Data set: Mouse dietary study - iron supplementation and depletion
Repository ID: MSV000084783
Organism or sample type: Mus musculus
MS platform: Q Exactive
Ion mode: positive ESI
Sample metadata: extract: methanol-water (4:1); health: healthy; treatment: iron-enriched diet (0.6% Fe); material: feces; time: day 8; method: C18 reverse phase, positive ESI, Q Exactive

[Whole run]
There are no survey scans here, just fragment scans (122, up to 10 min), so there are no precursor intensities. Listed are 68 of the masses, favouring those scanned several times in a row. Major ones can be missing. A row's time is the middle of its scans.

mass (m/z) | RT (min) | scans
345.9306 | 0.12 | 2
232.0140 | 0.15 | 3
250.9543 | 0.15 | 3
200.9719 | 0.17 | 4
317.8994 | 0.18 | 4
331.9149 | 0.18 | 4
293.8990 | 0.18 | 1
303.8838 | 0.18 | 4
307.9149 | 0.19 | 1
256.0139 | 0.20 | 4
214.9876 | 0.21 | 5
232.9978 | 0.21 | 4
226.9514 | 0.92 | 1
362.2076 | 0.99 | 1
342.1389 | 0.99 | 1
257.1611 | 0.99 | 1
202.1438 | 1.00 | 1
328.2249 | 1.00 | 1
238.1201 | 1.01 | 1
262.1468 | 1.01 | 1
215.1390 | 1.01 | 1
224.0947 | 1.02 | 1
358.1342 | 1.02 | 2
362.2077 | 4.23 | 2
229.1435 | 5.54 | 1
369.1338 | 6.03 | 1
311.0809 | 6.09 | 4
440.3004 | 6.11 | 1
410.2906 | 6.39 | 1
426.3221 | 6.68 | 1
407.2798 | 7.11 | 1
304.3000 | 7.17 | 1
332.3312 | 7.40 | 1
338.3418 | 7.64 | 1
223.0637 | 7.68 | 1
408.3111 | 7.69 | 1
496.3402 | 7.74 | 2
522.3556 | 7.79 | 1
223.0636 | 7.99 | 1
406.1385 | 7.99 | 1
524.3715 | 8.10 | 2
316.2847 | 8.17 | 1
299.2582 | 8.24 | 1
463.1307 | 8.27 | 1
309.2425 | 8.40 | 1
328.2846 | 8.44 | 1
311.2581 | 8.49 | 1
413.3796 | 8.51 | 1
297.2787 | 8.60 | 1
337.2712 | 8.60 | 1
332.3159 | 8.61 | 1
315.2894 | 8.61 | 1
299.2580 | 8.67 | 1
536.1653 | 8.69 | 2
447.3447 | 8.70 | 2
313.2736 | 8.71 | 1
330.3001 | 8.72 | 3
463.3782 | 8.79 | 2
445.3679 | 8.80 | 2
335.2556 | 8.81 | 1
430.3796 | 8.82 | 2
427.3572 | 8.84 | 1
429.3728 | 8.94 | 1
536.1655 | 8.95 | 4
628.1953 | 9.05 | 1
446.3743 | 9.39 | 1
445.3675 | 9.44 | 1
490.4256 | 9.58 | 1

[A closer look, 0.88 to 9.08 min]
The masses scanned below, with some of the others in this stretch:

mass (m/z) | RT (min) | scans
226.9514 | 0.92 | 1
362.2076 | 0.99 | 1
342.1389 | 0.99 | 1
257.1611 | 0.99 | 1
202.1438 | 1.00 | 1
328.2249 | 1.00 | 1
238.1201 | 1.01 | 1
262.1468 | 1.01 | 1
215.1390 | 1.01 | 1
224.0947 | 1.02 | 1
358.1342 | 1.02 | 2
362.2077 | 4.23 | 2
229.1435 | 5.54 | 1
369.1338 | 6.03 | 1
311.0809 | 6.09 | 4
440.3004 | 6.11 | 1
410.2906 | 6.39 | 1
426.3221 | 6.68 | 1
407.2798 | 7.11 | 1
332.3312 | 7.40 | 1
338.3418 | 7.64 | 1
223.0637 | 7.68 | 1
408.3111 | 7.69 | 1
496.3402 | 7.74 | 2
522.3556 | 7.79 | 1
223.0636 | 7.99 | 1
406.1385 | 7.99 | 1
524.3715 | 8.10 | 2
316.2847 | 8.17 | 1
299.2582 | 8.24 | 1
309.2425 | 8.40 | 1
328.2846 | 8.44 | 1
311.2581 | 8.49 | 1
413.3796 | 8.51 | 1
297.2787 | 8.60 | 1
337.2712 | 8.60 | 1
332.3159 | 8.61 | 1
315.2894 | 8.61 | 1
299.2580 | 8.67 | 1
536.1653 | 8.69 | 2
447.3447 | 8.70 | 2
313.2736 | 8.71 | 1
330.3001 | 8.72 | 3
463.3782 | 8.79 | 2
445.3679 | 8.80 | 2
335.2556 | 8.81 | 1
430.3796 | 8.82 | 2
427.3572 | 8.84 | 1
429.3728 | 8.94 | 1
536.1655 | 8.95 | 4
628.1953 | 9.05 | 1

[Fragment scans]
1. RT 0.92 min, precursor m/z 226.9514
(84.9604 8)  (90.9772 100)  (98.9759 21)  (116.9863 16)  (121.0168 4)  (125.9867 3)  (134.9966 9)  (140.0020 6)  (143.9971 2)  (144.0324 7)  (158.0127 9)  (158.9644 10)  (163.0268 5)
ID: Likely salt cluster ion.

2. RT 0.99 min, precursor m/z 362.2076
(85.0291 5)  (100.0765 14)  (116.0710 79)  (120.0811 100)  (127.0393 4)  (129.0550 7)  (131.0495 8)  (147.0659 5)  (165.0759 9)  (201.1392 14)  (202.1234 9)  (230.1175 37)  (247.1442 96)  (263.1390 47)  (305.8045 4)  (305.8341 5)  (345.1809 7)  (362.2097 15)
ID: [M+H]+ of C19H27N3O4; a weak lead is Val-Phe-Pro, CC(C)C(N)C(=O)NC(Cc1ccccc1)C(=O)N1CCCC1C(=O)O or something close to it.
Annotated peaks: 362.2097 C19H28N3O4+ precursor; 345.1809 C19H25N2O4+ (loss of NH3); 263.1390 C14H19N2O3+ (loss of C5H9NO); 247.1442 C14H19N2O2+; 230.1175 C14H16NO2+; 202.1234 C13H16NO+; 201.1392 C13H17N2+; 147.0659 C6H11O4+; 131.0495 C9H7O+; 129.0550 C6H9O3+; 120.0811 C8H10N+; 116.0710 C5H10NO2+; 100.0765 C5H10NO+; 85.0291 C4H5O2+

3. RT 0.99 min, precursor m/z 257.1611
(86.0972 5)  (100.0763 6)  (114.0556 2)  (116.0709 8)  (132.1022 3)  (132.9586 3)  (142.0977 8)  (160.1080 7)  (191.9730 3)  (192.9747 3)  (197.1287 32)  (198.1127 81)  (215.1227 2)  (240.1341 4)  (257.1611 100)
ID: C11H21N4O3+; most likely C11H20N4O3 as [M+H]+. No structure assigned. Class: Carboxylic acids and derivatives.
Structure candidates for C11H20N4O3 [M+H]+, most likely first: NC(N)=NCCCCC(=O)N1CCCC1C(=O)O (in silico) 13%; other 87%
Annotated peaks: 257.1611 C11H21N4O3+ precursor; 240.1341 C11H18N3O3+ (loss of NH3); 198.1127 C10H16NO3+ (loss of CH5N3); 197.1287 C10H17N2O2+ (loss of CH4N2O); 160.1080 C6H14N3O2+ (loss of C5H7NO); 142.0977 C6H12N3O+; 132.1022 C6H14NO2+; 116.0709 C5H10NO2+; 100.0763 C5H10NO+; 86.0972 C5H12N+

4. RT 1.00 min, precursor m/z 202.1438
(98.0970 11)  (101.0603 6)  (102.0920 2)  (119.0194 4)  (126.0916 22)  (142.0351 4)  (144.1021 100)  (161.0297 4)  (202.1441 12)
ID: Tentatively CC(=O)CC(C)NC(C(=O)O)C(C)C (C10H19NO3, [M+H]+).
Structure candidates for C10H19NO3 [M+H]+, most likely first: CC(=O)CC(C)NC(C(=O)O)C(C)C 65%; other 35%
Annotated peaks: 202.1441 C10H20NO3+ precursor; 144.1021 C7H14NO2+ (loss of C3H6O); 126.0916 C7H12NO+ (loss of C3H8O2); 101.0603 C5H9O2+; 98.0970 C6H12N+

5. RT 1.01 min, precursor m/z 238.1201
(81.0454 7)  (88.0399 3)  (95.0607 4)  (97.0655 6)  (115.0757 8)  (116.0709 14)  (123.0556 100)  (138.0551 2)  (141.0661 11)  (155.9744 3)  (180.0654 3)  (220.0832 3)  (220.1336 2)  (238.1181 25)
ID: C11H16N3O3+; most likely C11H15N3O3 as [M+H]+. No structure assigned. Class: Carboxylic acids and derivatives.
Structure candidates for C11H15N3O3 [M+H]+, most likely first: O=C(O)C1CCCN1C(=O)CCc1c[nH]cn1 (in silico) 19%; other 81%
Annotated peaks: 238.1181 C11H16N3O3+ precursor; 141.0661 C6H9N2O2+ (loss of C5H7NO); 123.0556 C6H7N2O+; 116.0709 C5H10NO2+; 115.0757 C6H11O2+; 97.0655 C6H9O+; 81.0454 C4H5N2+

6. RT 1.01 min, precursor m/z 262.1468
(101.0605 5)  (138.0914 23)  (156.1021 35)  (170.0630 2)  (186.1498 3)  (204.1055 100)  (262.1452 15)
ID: Ranked ion formulas (unconfirmed): C12H24NO3S+, score 0.75. The first would be C12H23NO3S as [M+H]+. Under C12H24NO3S+: assigned product ions: 204.1055 C9H18NO2S+, 156.1021 C8H14NO2+, 138.0914 C8H12NO+, 101.0605 C5H9O2+.

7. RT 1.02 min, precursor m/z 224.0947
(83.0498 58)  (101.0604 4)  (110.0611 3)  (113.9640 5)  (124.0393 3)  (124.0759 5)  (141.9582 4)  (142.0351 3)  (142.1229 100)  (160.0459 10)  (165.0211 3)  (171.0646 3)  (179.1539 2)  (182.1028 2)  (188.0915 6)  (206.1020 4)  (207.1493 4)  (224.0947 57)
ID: Ranked ion formulas (unconfirmed): C8H18NO4S+, score 0.60. Under C8H18NO4S+: assigned product ions: 188.0915 C8H14NO4+, 142.1229 C8H16NO+, 124.0759 C7H10NO+, 83.0498 C5H7O+.

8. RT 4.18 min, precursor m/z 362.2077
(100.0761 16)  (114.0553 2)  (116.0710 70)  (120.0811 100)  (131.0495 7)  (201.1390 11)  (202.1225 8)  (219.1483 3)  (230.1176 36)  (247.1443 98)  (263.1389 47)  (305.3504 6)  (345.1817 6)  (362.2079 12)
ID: [M+H]+ of C19H27N3O4; a weak lead is Val-Phe-Pro, CC(C)C(N)C(=O)NC(Cc1ccccc1)C(=O)N1CCCC1C(=O)O or something close to it. Class: Carboxylic acids and derivatives.
Annotated peaks: 362.2079 C19H28N3O4+ precursor; 345.1817 C19H25N2O4+ (loss of NH3); 263.1389 C14H19N2O3+ (loss of C5H9NO); 247.1443 C14H19N2O2+; 230.1176 C14H16NO2+; 202.1225 C13H16NO+; 201.1390 C13H17N2+; 131.0495 C9H7O+; 120.0811 C8H10N+; 116.0710 C5H10NO2+; 100.0761 C5H10NO+

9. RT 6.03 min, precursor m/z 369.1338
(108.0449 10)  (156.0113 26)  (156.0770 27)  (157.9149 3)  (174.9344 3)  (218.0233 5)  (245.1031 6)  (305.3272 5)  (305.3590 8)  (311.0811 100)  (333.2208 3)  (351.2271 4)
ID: Ranked ion formulas (unconfirmed): C14H21N6O4S+, score 0.21. Low-mass fragments fit 156.0770 C6H10N3O2+, 108.0449 C6H6NO+.

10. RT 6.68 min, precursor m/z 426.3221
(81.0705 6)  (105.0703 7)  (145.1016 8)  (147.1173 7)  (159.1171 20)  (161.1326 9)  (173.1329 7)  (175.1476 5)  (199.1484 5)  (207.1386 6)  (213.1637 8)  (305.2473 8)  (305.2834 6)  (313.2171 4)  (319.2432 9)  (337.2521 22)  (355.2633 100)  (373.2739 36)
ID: Likely Muricholic acid, CC(CCC(=O)O)C1CCC2C3C(O)C(O)C4CC(O)CCC4(C)C3CCC12C (C24H40O5, [M+NH4]+). Class: Steroids and steroid derivatives.
Structure candidates for C24H40O5 [M+NH4]+, most likely first: Muricholic acid, CC(CCC(=O)O)C1CCC2C3C(O)C(O)C4CC(O)CCC4(C)C3CCC12C 71%; CC(CCC(=O)O)C1CCC2C3C(O)CC4CC(O)CCC4(C)C3C(O)CC12C 5%; other 24%
Annotated peaks: 373.2739 C24H37O3+ (loss of 2 H2O + NH3); 355.2633 C24H35O2+; 337.2521 C24H33O+; 313.2171 C21H29O2+; 305.2473 C20H33O2+; 213.1637 C16H21+; 207.1386 C13H19O2+; 199.1484 C15H19+; 173.1329 C13H17+; 161.1326 C12H17+; 159.1171 C12H15+; 147.1173 C11H15+; 145.1016 C11H13+; 105.0703 C8H9+; 81.0705 C6H9+

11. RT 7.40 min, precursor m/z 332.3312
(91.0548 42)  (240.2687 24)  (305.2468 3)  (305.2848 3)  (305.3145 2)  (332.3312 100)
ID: [M]+ of C23H42N; a weak lead is Benzyl-dimethyl-tetradecylammonium, CCCCCCCCCCCCCC[N+](C)(C)Cc1ccccc1 or something close to it. Class: Benzene and substituted derivatives.
Annotated peaks: 332.3312 C23H42N+ precursor; 240.2687 C16H34N+ (loss of C7H8); 91.0548 C7H7+

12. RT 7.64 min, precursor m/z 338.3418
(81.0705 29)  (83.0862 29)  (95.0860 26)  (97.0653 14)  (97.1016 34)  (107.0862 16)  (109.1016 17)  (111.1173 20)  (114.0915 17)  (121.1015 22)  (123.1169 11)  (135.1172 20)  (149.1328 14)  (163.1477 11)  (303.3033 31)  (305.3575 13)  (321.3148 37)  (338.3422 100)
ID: Probably FA 22:1 amide, C22H43NO, as [M+H]+.
Annotated peaks: 338.3422 C22H44NO+ precursor; 321.3148 C22H41O+ (loss of NH3); 163.1477 C12H19+; 149.1328 C11H17+; 135.1172 C10H15+; 123.1169 C9H15+; 121.1015 C9H13+; 114.0915 C6H12NO+; 111.1173 C8H15+; 109.1016 C8H13+; 107.0862 C8H11+; 97.1016 C7H13+; 97.0653 C6H9O+; 95.0860 C7H11+; 83.0862 C6H11+; 81.0705 C6H9+

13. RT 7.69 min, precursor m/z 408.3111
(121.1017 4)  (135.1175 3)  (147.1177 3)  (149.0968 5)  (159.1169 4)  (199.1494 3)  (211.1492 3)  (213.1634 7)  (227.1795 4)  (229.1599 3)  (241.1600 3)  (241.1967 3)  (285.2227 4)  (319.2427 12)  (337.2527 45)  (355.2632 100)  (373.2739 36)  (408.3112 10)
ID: [M+NH4]+ of C24H38O4; a weak lead is 7alpha-hydroxy-3-oxo-5beta-cholan-24-oate, CC(CCC(=O)O)C1CCC2C3C(O)CC4CC(=O)CCC4(C)C3CCC12C or something close to it. Class: Steroids and steroid derivatives.
Annotated peaks: 408.3112 C24H42NO4+ precursor; 373.2739 C24H37O3+ (loss of H2O + NH3); 355.2632 C24H35O2+ (loss of 2 H2O + NH3); 337.2527 C24H33O+; 319.2427 C24H31+; 213.1634 C16H21+; 159.1169 C12H15+; 149.0968 C10H13O+

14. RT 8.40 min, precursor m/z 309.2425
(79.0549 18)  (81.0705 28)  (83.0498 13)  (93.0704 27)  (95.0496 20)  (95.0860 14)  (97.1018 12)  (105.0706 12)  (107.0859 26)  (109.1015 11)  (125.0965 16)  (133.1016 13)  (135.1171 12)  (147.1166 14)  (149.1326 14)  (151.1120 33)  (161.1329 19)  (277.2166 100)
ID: Probably FA 18:3;O methyl ester, C19H32O3, as [M+H]+.
Annotated peaks: 277.2166 C18H29O2+ (loss of CH4O); 161.1329 C12H17+; 151.1120 C10H15O+; 149.1326 C11H17+; 147.1166 C11H15+; 135.1171 C10H15+; 133.1016 C10H13+; 125.0965 C8H13O+; 109.1015 C8H13+; 107.0859 C8H11+; 105.0706 C8H9+; 97.1018 C7H13+; 95.0860 C7H11+; 95.0496 C6H7O+; 93.0704 C7H9+; 83.0498 C5H7O+; 81.0705 C6H9+; 79.0549 C6H7+

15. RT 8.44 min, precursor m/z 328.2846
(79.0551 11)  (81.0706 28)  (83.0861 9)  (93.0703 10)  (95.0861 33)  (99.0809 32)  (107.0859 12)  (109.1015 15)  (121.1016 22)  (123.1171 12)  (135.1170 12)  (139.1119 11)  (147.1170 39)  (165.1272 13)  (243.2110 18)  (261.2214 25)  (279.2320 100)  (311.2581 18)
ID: C19H38NO3+; most likely C19H34O3 as [M+NH4]+. No structure assigned.
Annotated peaks: 311.2581 C19H35O3+ (loss of NH3); 279.2320 C18H31O2+; 261.2214 C18H29O+; 243.2110 C18H27+; 165.1272 C11H17O+; 147.1170 C11H15+; 139.1119 C9H15O+; 135.1170 C10H15+; 123.1171 C9H15+; 121.1016 C9H13+; 109.1015 C8H13+; 107.0859 C8H11+; 99.0809 C6H11O+; 95.0861 C7H11+; 93.0703 C7H9+; 83.0861 C6H11+; 81.0706 C6H9+; 79.0551 C6H7+

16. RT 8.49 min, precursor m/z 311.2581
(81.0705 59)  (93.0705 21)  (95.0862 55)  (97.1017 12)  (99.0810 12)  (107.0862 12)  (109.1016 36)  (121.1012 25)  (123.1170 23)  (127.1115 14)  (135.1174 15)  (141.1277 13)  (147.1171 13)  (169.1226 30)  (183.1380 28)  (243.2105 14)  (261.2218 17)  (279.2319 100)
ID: Elutes with scan 15, and the two masses fit one molecule, C19H34O3, as [M+NH4]+ there and [M+H]+ here. So this ion is probably C19H35O3+.
Annotated peaks: 279.2319 C18H31O2+ (loss of CH4O); 261.2218 C18H29O+; 243.2105 C18H27+; 183.1380 C11H19O2+; 169.1226 C10H17O2+; 147.1171 C11H15+; 141.1277 C9H17O+; 135.1174 C10H15+; 127.1115 C8H15O+; 123.1170 C9H15+; 121.1012 C9H13+; 109.1016 C8H13+; 107.0862 C8H11+; 99.0810 C6H11O+; 97.1017 C7H13+; 95.0862 C7H11+; 93.0705 C7H9+; 81.0705 C6H9+

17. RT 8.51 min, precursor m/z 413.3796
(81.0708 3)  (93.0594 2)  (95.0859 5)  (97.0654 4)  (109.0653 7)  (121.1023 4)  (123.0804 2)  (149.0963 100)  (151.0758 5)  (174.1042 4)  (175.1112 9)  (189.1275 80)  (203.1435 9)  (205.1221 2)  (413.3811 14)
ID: [M+H-H2O]+ of C29H50O2; a weak lead is alpha-Tocopherol, Cc1c(C)c2c(c(C)c1O)CCC(C)(CCCC(C)CCCC(C)CCCC(C)C)O2 or something close to it. Class: Prenol lipids.
Annotated peaks: 413.3811 C29H49O+ precursor; 203.1435 C14H19O+; 189.1275 C13H17O+; 149.0963 C10H13O+; 109.0653 C7H9O+; 95.0859 C7H11+

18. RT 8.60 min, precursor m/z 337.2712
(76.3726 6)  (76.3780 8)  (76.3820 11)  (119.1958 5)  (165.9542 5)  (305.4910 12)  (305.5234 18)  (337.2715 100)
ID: Composition C19H38NaO3+; not identified further. Another ion of the same compound would help confirm this.

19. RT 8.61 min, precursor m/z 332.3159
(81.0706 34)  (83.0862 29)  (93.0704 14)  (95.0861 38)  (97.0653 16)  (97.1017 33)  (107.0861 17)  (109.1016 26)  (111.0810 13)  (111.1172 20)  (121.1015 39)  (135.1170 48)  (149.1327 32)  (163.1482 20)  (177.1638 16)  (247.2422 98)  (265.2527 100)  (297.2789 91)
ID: C19H42NO3+; most likely C19H38O3 as [M+NH4]+. No structure assigned.
Structure candidates for C19H38O3 [M+NH4]+, most likely first: Methyl 12-hydroxyoctadecanoate, CCCCCCC(O)CCCCCCCCCCC(=O)OC 14%; methyl 10-hydroxyoctadecanoate, CCCCCCCCC(O)CCCCCCCCC(=O)OC 10%; methyl (9R)-9-hydroxyoctadecanoate, CCCCCCCCCC(O)CCCCCCCC(=O)OC 8%; methyl 11-hydroxyoctadecanoate, CCCCCCCC(O)CCCCCCCCCC(=O)OC 7%; methyl 13-hydroxyoctadecanoate, CCCCCC(O)CCCCCCCCCCCC(=O)OC 3%; other 58%
Annotated peaks: 297.2789 C19H37O2+ (loss of H2O + NH3); 265.2527 C18H33O+; 247.2422 C18H31+; 177.1638 C13H21+; 163.1482 C12H19+; 149.1327 C11H17+; 135.1170 C10H15+; 121.1015 C9H13+; 111.1172 C8H15+; 111.0810 C7H11O+; 109.1016 C8H13+; 107.0861 C8H11+; 97.1017 C7H13+; 97.0653 C6H9O+; 95.0861 C7H11+; 93.0704 C7H9+; 83.0862 C6H11+; 81.0706 C6H9+

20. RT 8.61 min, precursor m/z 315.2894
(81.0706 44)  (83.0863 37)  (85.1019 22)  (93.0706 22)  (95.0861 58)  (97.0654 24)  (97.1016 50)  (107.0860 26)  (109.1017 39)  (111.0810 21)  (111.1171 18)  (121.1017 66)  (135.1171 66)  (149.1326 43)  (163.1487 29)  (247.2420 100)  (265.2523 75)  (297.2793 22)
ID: Comes out with scan 19, and the two masses fit one molecule, C19H38O3, as [M+NH4]+ there and [M+H]+ here. The ion is then C19H39O3+.
Annotated peaks: 297.2793 C19H37O2+ (loss of H2O); 265.2523 C18H33O+; 247.2420 C18H31+; 163.1487 C12H19+; 149.1326 C11H17+; 135.1171 C10H15+; 121.1017 C9H13+; 111.1171 C8H15+; 111.0810 C7H11O+; 109.1017 C8H13+; 107.0860 C8H11+; 97.1016 C7H13+; 97.0654 C6H9O+; 95.0861 C7H11+; 93.0706 C7H9+; 85.1019 C6H13+; 83.0863 C6H11+; 81.0706 C6H9+

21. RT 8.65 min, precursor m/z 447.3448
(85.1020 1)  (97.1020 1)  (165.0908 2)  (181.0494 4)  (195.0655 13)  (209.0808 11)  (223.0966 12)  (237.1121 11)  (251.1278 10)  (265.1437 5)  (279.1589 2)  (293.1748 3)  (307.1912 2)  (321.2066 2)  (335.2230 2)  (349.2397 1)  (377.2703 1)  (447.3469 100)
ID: Ion formula probably C28H47O4+.
Annotated peaks: 447.3469 C28H47O4+ precursor; 377.2703 C23H37O4+ (loss of C5H10); 349.2397 C21H33O4+ (loss of C7H14); 335.2230 C20H31O4+; 321.2066 C19H29O4+; 307.1912 C18H27O4+; 293.1748 C17H25O4+; 279.1589 C16H23O4+; 265.1437 C15H21O4+; 251.1278 C14H19O4+; 237.1121 C13H17O4+; 223.0966 C12H15O4+; 209.0808 C11H13O4+; 195.0655 C10H11O4+; 181.0494 C9H9O4+; 165.0908 C10H13O2+; 97.1020 C7H13+; 85.1020 C6H13+

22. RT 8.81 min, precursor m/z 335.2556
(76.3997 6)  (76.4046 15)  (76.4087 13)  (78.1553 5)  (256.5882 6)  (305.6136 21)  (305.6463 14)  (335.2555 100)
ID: Composition C19H36NaO3+; not identified further. Another ion of the same compound would help confirm this.

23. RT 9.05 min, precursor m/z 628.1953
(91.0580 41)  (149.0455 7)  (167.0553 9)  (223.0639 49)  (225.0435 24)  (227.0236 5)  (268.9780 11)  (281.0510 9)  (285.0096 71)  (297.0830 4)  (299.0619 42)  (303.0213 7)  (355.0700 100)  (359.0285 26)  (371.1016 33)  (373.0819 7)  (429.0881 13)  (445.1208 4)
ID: Likely siloxane background ion.

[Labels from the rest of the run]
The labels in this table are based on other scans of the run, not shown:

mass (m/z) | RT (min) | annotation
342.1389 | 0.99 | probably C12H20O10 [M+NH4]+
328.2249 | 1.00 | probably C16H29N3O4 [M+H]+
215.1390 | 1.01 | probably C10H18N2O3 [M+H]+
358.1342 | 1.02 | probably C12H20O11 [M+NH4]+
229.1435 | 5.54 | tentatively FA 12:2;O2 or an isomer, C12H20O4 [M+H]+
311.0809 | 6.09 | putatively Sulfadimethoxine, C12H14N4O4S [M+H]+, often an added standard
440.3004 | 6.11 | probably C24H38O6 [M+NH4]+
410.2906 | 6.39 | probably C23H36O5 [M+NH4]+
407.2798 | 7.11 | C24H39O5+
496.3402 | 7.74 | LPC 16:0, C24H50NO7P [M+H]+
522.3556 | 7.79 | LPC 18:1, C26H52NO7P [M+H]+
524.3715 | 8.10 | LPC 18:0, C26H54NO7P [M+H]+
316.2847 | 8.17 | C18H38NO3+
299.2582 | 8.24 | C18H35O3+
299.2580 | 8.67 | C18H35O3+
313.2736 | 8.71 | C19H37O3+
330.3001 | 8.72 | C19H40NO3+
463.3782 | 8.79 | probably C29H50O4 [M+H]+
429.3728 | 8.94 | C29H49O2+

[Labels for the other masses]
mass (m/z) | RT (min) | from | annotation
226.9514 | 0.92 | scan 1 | probably a salt cluster ion
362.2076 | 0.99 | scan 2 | tentatively Val-Phe-Pro or an isomer, C19H27N3O4 [M+H]+
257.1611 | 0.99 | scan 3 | probably C11H20N4O3 [M+H]+
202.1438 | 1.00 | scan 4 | tentatively CC(=O)CC(C)NC(C(=O)O)C(C)C, C10H19NO3 [M+H]+
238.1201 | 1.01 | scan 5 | probably C11H15N3O3 [M+H]+
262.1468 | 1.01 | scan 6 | unassigned
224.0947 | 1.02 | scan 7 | unassigned
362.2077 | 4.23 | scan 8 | tentatively Val-Phe-Pro or an isomer, C19H27N3O4 [M+H]+
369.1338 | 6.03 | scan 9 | unassigned
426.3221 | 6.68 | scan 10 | likely Muricholic acid, C24H40O5 [M+NH4]+
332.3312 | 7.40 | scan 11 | tentatively Benzyl-dimethyl-tetradecylammonium or an isomer, C23H42N [M]+, usually a lab contaminant
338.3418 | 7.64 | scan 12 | likely FA 22:1 amide, C22H43NO [M+H]+, usually a lab contaminant
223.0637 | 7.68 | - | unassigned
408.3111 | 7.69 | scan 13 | tentatively 7alpha-hydroxy-3-oxo-5beta-cholan-24-oate or an isomer, C24H38O4 [M+NH4]+
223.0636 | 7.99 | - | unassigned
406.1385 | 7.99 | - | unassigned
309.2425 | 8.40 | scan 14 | likely FA 18:3;O methyl ester, C19H32O3 [M+H]+
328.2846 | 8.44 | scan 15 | probably C19H34O3 [M+NH4]+
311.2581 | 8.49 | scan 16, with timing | probably [M+H]+ of the molecule that gives 328.2846 (C19H34O3)
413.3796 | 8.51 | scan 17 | tentatively alpha-Tocopherol or an isomer, C29H50O2 [M+H-H2O]+
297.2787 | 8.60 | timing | probably [M+H-H2O]+ of the molecule that gives 315.2894 (C19H38O3)
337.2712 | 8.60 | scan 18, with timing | probably [M+Na]+ of the molecule that gives 315.2894 (C19H38O3)
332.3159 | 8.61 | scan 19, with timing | probably [M+NH4]+ of the molecule that gives 315.2894 (C19H38O3)
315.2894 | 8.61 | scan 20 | probably C19H38O3 [M+H]+
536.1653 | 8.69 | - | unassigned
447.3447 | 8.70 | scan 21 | tentatively C28H47O4+
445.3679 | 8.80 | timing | probably [M+H-H2O]+ of the molecule that gives 463.3782 (C29H50O4)
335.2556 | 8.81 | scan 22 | probably C19H36NaO3+
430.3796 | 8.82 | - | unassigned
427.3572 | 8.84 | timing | probably [M+H-2H2O]+ of the molecule that gives 463.3782 (C29H50O4)
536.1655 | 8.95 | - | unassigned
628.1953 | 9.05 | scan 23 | probably a siloxane background ion

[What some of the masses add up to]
- At 8.44 min, 2 masses probably come from one molecule, C19H34O3: 328.2846 [M+NH4]+ and 311.2581 [M+H]+.
- At 8.61 min, 4 masses probably come from one molecule, C19H38O3: 315.2894 [M+H]+, 337.2712 [M+Na]+, 332.3159 [M+NH4]+ and 297.2787 [M+H-H2O]+.
- At 8.79 min, 3 masses probably come from one molecule, C29H50O4: 463.3782 [M+H]+, 445.3679 [M+H-H2O]+ and 427.3572 [M+H-2H2O]+.